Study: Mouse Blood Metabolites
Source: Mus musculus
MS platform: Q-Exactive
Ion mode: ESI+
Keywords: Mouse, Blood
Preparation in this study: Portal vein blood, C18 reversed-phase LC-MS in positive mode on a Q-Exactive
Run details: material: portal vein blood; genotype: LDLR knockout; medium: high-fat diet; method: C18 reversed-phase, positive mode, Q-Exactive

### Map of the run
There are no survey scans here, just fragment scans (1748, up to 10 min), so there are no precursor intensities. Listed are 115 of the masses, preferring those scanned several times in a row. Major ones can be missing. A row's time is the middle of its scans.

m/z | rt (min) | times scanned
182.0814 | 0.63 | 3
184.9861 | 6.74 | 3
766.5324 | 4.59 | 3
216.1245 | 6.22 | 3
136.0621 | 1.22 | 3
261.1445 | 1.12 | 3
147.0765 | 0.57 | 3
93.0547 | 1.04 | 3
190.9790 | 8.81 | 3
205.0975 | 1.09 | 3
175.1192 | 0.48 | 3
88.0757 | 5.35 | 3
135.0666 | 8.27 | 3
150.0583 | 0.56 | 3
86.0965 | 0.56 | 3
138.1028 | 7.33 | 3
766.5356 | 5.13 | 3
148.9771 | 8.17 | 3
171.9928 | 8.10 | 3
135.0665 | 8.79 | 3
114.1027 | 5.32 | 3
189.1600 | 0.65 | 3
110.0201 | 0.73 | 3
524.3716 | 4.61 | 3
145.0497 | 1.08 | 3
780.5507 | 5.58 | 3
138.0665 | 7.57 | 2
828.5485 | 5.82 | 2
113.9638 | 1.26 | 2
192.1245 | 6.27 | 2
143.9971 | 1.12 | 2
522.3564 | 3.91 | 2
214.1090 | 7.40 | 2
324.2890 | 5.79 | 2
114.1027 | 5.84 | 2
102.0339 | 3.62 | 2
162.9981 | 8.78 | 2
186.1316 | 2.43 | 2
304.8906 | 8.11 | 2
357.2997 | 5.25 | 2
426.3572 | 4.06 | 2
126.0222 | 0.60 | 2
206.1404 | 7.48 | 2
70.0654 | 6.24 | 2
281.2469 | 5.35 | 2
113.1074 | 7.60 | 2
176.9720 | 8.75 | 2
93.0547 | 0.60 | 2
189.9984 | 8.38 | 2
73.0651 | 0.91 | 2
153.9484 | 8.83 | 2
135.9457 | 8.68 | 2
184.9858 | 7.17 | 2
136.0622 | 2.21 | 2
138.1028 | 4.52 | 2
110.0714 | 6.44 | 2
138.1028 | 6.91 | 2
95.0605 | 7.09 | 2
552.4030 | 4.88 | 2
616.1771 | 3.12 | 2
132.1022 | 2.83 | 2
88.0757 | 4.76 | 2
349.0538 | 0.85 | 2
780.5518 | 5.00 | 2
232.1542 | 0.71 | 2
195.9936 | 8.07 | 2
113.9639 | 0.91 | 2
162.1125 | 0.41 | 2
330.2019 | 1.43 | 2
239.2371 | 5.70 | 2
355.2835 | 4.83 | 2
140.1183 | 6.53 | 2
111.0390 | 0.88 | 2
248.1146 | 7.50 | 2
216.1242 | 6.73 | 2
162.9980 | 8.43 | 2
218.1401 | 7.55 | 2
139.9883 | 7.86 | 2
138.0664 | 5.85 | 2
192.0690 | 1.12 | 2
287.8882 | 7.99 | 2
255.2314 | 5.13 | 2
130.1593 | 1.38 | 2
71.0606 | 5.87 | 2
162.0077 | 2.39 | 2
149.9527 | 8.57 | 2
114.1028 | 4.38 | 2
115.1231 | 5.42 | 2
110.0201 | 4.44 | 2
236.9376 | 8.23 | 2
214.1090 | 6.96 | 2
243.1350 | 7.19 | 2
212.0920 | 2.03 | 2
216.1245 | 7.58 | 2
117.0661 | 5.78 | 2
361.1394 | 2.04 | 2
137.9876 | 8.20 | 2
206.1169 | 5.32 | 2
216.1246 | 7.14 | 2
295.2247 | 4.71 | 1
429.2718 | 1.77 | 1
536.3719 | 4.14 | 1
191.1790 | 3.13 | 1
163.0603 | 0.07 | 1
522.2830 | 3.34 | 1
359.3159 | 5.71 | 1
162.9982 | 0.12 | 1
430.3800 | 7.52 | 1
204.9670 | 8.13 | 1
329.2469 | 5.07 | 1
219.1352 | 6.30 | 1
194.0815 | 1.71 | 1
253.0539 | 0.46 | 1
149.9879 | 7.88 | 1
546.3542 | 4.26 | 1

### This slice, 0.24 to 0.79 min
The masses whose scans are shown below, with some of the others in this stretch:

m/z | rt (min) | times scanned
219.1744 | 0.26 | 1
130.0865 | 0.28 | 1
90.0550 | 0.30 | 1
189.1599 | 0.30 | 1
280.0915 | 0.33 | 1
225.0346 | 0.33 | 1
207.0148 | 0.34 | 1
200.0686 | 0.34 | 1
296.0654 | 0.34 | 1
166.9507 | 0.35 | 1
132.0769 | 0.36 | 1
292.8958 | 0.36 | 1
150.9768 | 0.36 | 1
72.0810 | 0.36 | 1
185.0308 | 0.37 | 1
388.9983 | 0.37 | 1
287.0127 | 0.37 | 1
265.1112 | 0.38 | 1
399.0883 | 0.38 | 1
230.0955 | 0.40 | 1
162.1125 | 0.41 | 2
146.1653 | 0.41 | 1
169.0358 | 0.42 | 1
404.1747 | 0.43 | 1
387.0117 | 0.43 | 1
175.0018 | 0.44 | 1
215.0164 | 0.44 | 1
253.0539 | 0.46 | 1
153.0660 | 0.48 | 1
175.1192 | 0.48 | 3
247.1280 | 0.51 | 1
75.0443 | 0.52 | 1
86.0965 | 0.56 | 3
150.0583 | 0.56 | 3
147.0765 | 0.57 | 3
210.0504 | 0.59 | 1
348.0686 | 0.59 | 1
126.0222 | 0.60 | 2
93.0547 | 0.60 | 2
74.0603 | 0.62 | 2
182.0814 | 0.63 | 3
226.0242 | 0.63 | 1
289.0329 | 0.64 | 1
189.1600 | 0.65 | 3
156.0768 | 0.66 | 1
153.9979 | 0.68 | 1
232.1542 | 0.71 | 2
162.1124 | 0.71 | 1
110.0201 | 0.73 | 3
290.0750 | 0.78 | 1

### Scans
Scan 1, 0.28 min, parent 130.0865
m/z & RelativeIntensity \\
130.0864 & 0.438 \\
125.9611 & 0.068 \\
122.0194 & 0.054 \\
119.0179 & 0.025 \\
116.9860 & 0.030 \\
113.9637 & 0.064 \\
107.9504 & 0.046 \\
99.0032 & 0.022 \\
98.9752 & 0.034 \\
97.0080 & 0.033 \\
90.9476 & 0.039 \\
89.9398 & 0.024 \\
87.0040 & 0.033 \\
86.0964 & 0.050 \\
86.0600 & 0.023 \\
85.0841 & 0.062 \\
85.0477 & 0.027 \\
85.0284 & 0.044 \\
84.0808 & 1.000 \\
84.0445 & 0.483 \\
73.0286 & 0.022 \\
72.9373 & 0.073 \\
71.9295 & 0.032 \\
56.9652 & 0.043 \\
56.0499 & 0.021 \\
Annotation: Composition C6H12NO2+; not identified further. Possibly formed in the source.
Annotated peaks:
  84.0445 C4H6NO+ (C2H6O lost)
  84.0808 C5H10N+ (CH2O2 lost)
  85.0284 C4H5O2+ (C2H7N lost)
  86.0964 C5H12N+ (CO2 lost)
  130.0864 C6H12NO2+ (precursor)

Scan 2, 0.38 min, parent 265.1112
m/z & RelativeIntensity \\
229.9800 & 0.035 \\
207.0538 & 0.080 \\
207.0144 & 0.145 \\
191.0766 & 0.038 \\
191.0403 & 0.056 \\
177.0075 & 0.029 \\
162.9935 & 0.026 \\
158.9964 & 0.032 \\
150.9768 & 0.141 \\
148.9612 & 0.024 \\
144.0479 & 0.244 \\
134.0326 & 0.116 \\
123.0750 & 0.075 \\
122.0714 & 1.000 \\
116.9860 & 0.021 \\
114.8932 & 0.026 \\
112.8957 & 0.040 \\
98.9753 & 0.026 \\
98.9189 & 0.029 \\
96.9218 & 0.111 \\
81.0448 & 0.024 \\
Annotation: Composition C12H17N4OS+; not identified further.
Annotated peaks:
  122.0714 C6H8N3+ (C6H9NOS lost)
  144.0479 C6H10NOS+ (C6H7N3 lost)

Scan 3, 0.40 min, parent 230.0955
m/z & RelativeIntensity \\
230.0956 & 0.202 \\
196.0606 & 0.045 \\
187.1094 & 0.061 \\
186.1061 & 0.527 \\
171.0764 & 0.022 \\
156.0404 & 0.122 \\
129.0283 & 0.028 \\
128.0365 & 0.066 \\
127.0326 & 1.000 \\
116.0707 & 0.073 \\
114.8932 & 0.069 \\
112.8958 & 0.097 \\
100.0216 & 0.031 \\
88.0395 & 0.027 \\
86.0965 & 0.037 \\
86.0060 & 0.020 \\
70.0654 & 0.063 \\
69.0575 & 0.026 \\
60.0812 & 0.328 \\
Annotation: C9H15N3O2S, [M+H]+: Ergothioneine or an isomer (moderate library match). C[N+](C)(C)C(Cc1c[nH]c(=S)[nH]1)C(=O)[O-].
Annotated peaks:
  60.0812 C3H10N+ (C6H6N2O2S lost)
  86.0060 C3H4NS+ (C6H12N2O2 lost)
  100.0216 C4H6NS+ (C5H10N2O2 lost)
  127.0326 C5H7N2S+ (C4H9NO2 lost)
  186.1061 C8H16N3S+ (CO2 lost)
  230.0956 C9H16N3O2S+ (precursor)

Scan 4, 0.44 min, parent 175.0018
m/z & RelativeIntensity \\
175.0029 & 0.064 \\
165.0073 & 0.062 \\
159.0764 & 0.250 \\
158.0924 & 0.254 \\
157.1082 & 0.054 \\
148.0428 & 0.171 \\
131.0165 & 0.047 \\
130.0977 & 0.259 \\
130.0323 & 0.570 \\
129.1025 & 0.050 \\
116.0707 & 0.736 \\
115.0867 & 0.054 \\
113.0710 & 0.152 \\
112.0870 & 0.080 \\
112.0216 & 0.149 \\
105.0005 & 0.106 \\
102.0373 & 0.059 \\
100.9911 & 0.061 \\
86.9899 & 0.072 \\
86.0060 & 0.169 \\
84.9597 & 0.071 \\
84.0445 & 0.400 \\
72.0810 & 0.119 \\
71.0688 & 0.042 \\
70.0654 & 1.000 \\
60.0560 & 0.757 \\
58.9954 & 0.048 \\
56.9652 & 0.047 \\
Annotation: No formula scored well. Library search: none.

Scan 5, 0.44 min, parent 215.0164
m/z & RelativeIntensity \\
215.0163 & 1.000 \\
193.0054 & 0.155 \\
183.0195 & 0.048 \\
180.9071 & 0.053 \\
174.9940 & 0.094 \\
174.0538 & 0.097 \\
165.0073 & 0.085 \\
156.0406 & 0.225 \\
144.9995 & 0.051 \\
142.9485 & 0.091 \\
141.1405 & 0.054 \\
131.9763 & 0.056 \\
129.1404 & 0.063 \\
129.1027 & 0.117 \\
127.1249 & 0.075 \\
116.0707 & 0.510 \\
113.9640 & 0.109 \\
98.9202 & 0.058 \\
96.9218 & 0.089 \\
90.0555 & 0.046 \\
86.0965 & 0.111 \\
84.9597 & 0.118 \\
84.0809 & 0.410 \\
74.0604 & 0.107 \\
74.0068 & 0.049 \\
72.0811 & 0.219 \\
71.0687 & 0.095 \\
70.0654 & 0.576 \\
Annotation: No formula scored well. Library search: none.

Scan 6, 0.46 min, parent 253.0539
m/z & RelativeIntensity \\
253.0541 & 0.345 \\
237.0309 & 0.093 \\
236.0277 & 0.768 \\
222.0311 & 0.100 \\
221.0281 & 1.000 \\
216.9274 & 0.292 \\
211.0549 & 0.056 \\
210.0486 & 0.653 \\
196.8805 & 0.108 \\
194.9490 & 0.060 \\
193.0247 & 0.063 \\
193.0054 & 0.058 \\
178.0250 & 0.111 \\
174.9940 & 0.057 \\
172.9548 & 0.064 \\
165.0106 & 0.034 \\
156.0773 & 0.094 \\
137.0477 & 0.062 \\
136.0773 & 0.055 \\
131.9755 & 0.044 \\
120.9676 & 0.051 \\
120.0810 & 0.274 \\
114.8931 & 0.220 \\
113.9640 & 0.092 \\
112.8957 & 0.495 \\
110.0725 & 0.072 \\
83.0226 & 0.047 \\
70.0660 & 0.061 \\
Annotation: Losses from the precursor: NH3 to 236.0277, CH4O to 221.0281, HNCO to 210.0486. No formula scored well. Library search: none.

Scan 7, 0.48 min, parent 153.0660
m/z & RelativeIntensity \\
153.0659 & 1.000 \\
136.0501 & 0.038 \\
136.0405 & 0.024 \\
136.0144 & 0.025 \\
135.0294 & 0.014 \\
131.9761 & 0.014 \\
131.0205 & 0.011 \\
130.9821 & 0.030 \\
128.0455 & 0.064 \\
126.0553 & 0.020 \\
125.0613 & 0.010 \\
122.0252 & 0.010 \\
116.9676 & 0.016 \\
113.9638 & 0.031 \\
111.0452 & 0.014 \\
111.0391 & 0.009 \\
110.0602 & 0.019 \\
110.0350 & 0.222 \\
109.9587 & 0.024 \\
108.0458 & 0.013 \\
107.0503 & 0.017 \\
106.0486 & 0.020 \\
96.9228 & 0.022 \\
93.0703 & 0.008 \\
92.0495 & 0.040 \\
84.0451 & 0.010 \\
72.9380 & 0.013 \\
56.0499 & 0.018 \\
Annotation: Ion C7H9N2O2+, likely [M+H]+ of C7H8N2O2; structure open.

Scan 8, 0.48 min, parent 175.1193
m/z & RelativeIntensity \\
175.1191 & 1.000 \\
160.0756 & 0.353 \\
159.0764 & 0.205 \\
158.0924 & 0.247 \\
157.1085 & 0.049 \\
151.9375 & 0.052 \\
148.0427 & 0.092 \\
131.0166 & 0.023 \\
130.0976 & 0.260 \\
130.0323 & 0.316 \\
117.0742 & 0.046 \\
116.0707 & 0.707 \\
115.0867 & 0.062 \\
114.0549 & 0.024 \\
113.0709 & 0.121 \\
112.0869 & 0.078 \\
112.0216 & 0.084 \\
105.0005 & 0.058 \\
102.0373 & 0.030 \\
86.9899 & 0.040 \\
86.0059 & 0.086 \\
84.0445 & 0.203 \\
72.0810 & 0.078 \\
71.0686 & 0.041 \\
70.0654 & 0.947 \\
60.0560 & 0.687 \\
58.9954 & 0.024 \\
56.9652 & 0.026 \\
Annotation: Level 3: C6H14N4O2 | [M+H]+ | Arginine or isomer | N=C(N)NCCCC(N)C(=O)O.
Annotated peaks:
  70.0654 C4H8N+ (C2H7N3O2 lost)
  72.0810 C4H10N+ (C2H5N3O2 lost)
  112.0869 C5H10N3+ (CH5NO2 lost)
  113.0709 C5H9N2O+ (CH6N2O lost)
  115.0867 C5H11N2O+ (CH4N2O lost)
  116.0707 C5H10NO2+ (CH5N3 lost)
  130.0976 C5H12N3O+ (CH3NO lost)
  157.1085 C6H13N4O+ (H2O lost)
  158.0924 C6H12N3O2+ (NH3 lost)
  175.1191 C6H15N4O2+ (precursor)

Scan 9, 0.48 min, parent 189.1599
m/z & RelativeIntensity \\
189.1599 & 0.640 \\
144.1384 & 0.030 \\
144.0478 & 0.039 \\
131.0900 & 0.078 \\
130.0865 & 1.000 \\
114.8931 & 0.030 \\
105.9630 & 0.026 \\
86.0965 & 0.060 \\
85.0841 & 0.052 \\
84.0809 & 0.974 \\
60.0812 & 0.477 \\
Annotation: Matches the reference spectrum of Nepsilon,nepsilon,nepsilon-trimethyllysine. Formula C9H20N2O2, ion [M+H]+, structure C(=O)([O-])C(N)CCCC[N+](C)(C)C.
Annotated peaks:
  60.0812 C3H10N+ protonated trimethylamine
  84.0809 C5H10N+ (C4H11NO2 lost)
  86.0965 C5H12N+ (C4H9NO2 lost)
  130.0865 C6H12NO2+ (C3H9N lost)
  144.1384 C8H18NO+ (CH3NO lost)
  189.1599 C9H21N2O2+ (precursor)

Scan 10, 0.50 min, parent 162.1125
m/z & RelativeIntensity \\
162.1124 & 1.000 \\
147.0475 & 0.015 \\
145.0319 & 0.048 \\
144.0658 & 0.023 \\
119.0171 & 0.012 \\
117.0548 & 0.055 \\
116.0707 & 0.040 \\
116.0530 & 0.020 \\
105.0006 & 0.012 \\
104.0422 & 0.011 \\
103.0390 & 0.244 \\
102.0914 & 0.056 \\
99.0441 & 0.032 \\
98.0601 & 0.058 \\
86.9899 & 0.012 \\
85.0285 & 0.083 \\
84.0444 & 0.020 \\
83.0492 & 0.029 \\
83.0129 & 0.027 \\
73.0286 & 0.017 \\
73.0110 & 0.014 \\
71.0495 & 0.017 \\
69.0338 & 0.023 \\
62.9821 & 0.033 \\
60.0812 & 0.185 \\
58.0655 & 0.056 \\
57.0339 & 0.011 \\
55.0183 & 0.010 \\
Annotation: Composition C7H16NO3+; not identified further.
Annotated peaks:
  55.0183 C3H3O+
  57.0339 C3H5O+ (C4H11NO2 lost)
  58.0655 C3H8N+ (C4H8O3 lost)
  60.0812 C3H10N+ (C4H6O3 lost)
  69.0338 C4H5O+
  71.0495 C4H7O+ (C3H9NO2 lost)
  73.0286 C3H5O2+ (C4H11NO lost)
  83.0129 C4H3O2+
  83.0492 C5H7O+
  84.0444 C4H6NO+
  85.0285 C4H5O2+
  98.0601 C5H8NO+
  99.0441 C5H7O2+
  102.0914 C5H12NO+ (C2H4O2 lost)
  103.0390 C4H7O3+ (C3H9N lost)
  116.0707 C5H10NO2+ (C2H6O lost)
  117.0548 C5H9O3+ (C2H7N lost)
  162.1124 C7H16NO3+ (precursor)

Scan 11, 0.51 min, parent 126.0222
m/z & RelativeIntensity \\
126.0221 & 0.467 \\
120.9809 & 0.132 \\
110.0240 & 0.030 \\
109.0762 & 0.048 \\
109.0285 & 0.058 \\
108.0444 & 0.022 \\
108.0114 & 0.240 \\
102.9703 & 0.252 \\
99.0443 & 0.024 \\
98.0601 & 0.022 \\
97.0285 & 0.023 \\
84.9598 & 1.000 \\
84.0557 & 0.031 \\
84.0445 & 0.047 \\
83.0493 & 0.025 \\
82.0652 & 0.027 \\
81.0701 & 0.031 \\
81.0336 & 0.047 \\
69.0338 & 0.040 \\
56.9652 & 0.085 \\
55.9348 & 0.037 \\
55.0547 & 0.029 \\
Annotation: Composition C2H8NO3S+; not identified further. Some main peaks are unassigned, so the spectrum may be mixed.

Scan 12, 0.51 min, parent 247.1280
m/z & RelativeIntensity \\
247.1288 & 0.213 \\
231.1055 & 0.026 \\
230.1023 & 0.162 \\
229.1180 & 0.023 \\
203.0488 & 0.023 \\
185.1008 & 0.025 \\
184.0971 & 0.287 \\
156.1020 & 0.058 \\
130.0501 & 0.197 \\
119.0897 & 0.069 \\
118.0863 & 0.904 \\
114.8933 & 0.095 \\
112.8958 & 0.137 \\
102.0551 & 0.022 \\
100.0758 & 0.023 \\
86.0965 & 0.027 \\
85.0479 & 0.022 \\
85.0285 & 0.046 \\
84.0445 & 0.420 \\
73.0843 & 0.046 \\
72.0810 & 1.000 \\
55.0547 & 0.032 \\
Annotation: [M+H]+ of C10H18N2O5; best candidate, uncertain: gamma-glutamylvaline, CC(C)C(NC(=O)CCC(N)C(=O)O)C(=O)O. Likely class: Carboxylic acids and derivatives.
Chance of each structure for C10H18N2O5 [M+H]+:
  0.70 gamma-glutamylvaline, CC(C)C(NC(=O)CCC(N)C(=O)O)C(=O)O
  0.04 2-amino-5-[[(1S)-1-carboxybutyl]amino]-5-oxopentanoic acid, CCCC(NC(=O)CCC(N)C(=O)O)C(=O)O
  0.26 other
Annotated peaks:
  72.0810 C4H10N+ (C6H9NO5 lost)
  84.0445 C4H6NO+ (C6H13NO4 lost)
  85.0285 C4H5O2+ (C6H14N2O3 lost)
  118.0863 C5H12NO2+ (C5H7NO3 lost)
  130.0501 C5H8NO3+ (C5H11NO2 lost)
  156.1020 C8H14NO2+ (C2H5NO3 lost)
  184.0971 C9H14NO3+ (CH5NO2 lost)
  230.1023 C10H16NO5+ (NH3 lost)
  247.1288 C10H19N2O5+ (precursor)

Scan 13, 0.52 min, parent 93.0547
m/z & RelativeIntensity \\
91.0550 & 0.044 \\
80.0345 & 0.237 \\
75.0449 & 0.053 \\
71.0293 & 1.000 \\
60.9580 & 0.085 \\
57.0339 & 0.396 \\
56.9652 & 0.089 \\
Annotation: Composition C3H9O3+; not identified further. Some main peaks are unassigned, so the spectrum may be mixed.

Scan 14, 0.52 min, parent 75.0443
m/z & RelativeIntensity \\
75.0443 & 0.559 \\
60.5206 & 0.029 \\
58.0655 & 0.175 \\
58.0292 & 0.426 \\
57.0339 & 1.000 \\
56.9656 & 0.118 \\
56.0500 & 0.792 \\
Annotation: Ion C3H7O2+, likely [M+H]+ of C3H6O2; structure open.

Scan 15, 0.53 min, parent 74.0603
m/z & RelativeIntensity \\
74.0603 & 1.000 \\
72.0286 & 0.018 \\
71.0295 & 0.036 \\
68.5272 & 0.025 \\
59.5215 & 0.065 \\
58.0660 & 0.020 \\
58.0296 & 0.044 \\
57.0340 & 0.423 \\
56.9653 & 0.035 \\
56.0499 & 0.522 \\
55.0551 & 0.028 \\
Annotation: Ion C3H8NO+, likely [M+H]+ of C3H7NO; structure open.
Chance of each structure for C3H7NO [M+H]+:
  0.39 Aminoacetone, CC(=O)CN
  0.04 Propanamide, CCC(N)=O
  0.03 3-Aminopropanal, NCCC=O
  0.54 other
Annotated peaks:
  56.0499 C3H6N+ (H2O lost)
  57.0340 C3H5O+ (NH3 lost)
  58.0296 C2H4NO+ (CH4 lost)
  74.0603 C3H8NO+ (precursor)

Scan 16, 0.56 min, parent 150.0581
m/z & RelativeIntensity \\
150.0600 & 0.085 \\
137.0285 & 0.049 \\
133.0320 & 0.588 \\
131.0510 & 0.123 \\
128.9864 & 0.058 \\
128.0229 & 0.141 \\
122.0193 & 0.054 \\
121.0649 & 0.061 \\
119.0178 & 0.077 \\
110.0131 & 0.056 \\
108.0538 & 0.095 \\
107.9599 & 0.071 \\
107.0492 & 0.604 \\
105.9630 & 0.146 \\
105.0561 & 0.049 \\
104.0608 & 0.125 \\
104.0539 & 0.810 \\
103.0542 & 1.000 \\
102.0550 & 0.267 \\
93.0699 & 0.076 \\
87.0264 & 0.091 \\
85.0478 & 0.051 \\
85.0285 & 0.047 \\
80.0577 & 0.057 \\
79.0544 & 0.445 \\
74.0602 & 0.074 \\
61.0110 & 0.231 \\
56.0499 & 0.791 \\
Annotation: Likely Methionine, CSCCC(N)C(=O)O (C5H11NO2S, [M+H]+).
Chance of each structure for C5H11NO2S [M+H]+:
  0.84 Methionine, CSCCC(N)C(=O)O
  0.16 other
Annotated peaks:
  56.0499 C3H6N+ (C2H6O2S lost)
  61.0110 C2H5S+ (C3H7NO2 lost)
  74.0602 C3H8NO+ (C2H4OS lost)
  85.0285 C4H5O2+
  87.0264 C4H7S+ (CH5NO2 lost)
  102.0550 C4H8NO2+ (CH4S lost)
  104.0539 C4H10NS+ (CH2O2 lost)
  133.0320 C5H9O2S+ (NH3 lost)
  150.0600 C5H12NO2S+ (precursor)

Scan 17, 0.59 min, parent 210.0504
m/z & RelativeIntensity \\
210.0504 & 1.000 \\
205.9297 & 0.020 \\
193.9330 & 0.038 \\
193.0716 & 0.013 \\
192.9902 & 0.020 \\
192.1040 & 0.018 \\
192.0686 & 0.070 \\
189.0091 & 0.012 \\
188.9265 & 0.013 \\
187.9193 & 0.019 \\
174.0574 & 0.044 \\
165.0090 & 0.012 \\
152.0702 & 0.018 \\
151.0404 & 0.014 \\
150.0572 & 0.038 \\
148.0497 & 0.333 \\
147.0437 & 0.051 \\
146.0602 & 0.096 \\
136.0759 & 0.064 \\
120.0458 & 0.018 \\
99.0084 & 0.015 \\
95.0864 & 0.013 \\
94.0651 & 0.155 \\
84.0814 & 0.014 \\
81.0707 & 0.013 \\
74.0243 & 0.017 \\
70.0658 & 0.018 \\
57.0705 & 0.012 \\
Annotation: Formula candidates: C8H8N3O4+ 0.52. If right, neutral C8H7N3O4, [M+H]+. Assuming C8H8N3O4+: fragment formulas: 148.0497 C7H6N3O+, 120.0458 C7H6NO+, 99.0084 C4H3O3+, 94.0651 C6H8N+, 74.0243 C2H4NO2+. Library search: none.

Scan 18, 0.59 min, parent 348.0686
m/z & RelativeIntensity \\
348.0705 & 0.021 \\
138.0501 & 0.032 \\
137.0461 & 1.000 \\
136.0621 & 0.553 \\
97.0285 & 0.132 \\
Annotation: Likely adenosine 5'-monophosphate, Nc1ncnc2c1ncn2C1OC(COP(=O)(O)O)C(O)C1O (C10H14N5O7P, [M+H]+). Likely class: Purine nucleotides.
Chance of each structure for C10H14N5O7P [M+H]+:
  0.78 adenosine 5'-monophosphate, Nc1ncnc2c1ncn2C1OC(COP(=O)(O)O)C(O)C1O
  0.03 3'-AMP, Nc1ncnc2c1ncn2C1OC(CO)C(OP(=O)(O)O)C1O
  0.19 other
Annotated peaks:
  97.0285 C5H5O2+
  136.0621 C5H6N5+ protonated adenine
  137.0461 C5H5N4O+
  348.0705 C10H15N5O7P+ (precursor)

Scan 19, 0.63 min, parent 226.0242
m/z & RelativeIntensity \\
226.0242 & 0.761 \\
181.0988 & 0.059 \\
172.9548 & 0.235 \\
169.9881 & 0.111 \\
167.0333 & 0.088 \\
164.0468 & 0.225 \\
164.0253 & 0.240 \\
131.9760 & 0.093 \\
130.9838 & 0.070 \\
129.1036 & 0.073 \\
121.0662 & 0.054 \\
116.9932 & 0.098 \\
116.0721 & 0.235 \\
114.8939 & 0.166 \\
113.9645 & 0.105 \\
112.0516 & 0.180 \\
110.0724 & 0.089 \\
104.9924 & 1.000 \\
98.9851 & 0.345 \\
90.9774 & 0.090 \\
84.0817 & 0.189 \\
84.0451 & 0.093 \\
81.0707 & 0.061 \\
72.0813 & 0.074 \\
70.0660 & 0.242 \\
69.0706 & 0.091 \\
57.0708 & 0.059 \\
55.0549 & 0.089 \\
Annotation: No formula scored well. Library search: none.

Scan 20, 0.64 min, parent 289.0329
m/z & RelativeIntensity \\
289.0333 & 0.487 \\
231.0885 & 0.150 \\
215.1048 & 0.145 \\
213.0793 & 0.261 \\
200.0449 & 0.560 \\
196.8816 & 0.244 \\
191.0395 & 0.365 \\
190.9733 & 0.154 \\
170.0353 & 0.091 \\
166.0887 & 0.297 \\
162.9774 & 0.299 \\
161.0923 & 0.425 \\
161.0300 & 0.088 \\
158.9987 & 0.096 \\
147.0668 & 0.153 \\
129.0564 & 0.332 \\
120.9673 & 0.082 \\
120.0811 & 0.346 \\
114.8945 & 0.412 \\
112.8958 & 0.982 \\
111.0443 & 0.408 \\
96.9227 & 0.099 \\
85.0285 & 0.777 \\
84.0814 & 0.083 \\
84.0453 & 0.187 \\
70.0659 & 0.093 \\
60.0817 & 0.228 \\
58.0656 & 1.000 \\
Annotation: Fragments with one fitting formula: 85.0285 C4H5O2+, 84.0814 C5H10N+, 84.0453 C4H6NO+, 70.0659 C4H8N+, 60.0817 C3H10N+, 58.0656 C3H8N+. No formula scored well. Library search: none.

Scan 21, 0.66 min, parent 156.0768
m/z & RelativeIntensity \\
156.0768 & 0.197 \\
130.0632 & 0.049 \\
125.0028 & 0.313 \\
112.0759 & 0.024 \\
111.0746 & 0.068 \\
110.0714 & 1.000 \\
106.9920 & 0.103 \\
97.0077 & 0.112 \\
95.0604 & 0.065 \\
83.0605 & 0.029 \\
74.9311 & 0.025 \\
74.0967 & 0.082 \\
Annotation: Likely histidine, NC(Cc1c[nH]cn1)C(=O)O (C6H9N3O2, [M+H]+). Likely class: Carboxylic acids and derivatives.
Chance of each structure for C6H9N3O2 [M+H]+:
  0.76 histidine, NC(Cc1c[nH]cn1)C(=O)O
  0.24 other
Annotated peaks:
  95.0604 C5H7N2+ (CH3NO2 lost)
  110.0714 C5H8N3+ histidine immonium
  156.0768 C6H10N3O2+ (precursor)

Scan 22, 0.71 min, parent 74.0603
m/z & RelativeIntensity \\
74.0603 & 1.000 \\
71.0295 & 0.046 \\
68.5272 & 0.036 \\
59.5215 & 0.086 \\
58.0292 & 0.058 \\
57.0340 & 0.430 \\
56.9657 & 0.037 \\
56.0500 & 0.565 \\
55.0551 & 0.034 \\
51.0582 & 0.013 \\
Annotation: Ion C3H8NO+, likely [M+H]+ of C3H7NO; structure open.
Chance of each structure for C3H7NO [M+H]+:
  0.39 Aminoacetone, CC(=O)CN
  0.04 Propanamide, CCC(N)=O
  0.03 3-Aminopropanal, NCCC=O
  0.54 other
Annotated peaks:
  56.0500 C3H6N+ (H2O lost)
  57.0340 C3H5O+ (NH3 lost)
  58.0292 C2H4NO+ (CH4 lost)
  74.0603 C3H8NO+ (precursor)

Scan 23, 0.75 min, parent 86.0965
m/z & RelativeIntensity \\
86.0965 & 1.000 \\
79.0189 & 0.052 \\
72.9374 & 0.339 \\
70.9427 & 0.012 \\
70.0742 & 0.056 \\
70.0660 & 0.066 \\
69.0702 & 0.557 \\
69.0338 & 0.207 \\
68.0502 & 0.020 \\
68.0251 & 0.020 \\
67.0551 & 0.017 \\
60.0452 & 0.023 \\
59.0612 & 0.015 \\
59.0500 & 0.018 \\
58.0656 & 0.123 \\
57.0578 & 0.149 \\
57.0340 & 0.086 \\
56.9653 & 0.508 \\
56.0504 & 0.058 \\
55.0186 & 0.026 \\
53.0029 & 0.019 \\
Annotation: Composition C5H12N+; not identified further. Possibly formed in the source.

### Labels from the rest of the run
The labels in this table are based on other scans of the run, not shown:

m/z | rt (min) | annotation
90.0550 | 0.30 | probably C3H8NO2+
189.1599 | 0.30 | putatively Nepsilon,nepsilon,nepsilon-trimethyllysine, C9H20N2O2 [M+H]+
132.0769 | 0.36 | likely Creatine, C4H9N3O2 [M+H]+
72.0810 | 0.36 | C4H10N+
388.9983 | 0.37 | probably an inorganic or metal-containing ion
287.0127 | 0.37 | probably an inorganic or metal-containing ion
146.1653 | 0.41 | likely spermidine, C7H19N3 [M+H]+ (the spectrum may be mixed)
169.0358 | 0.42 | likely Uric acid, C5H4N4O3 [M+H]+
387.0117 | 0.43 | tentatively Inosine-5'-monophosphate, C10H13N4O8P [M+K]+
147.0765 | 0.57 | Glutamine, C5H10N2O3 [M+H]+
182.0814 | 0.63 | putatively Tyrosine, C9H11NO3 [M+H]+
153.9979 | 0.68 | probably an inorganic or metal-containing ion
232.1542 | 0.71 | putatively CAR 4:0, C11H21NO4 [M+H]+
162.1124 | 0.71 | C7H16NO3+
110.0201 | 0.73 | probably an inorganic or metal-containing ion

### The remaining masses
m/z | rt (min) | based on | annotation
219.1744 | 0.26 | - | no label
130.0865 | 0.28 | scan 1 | C6H12NO2+
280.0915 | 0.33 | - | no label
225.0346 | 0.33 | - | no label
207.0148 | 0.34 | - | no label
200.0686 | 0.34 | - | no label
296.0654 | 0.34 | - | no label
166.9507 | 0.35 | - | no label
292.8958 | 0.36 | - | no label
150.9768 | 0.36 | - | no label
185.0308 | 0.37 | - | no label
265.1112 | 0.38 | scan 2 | C12H17N4OS+
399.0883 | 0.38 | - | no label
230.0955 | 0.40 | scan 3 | tentatively Ergothioneine or an isomer, C9H15N3O2S [M+H]+
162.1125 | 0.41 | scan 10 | C7H16NO3+
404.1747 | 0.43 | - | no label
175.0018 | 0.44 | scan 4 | no label
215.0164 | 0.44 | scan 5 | no label
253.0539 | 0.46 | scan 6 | no label
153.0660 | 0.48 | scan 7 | probably C7H8N2O2 [M+H]+
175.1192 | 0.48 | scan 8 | tentatively Arginine or an isomer, C6H14N4O2 [M+H]+
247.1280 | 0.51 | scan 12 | tentatively gamma-glutamylvaline, C10H18N2O5 [M+H]+
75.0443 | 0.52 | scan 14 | probably C3H6O2 [M+H]+
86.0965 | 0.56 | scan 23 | probably C5H12N+
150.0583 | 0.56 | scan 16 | likely Methionine, C5H11NO2S [M+H]+
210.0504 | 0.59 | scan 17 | no label
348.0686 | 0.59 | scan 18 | likely adenosine 5'-monophosphate, C10H14N5O7P [M+H]+
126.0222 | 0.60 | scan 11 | probably C2H8NO3S+ (the spectrum may be mixed)
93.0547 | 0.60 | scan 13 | probably C3H9O3+ (the spectrum may be mixed)
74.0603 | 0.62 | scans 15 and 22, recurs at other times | probably C3H7NO [M+H]+ (perhaps background, or a peak's tail)
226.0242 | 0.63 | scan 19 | no label
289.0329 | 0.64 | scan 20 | no label
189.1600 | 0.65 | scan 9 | putatively Nepsilon,nepsilon,nepsilon-trimethyllysine, C9H20N2O2 [M+H]+
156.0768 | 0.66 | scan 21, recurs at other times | likely histidine, C6H9N3O2 [M+H]+ (perhaps background, or a peak's tail)
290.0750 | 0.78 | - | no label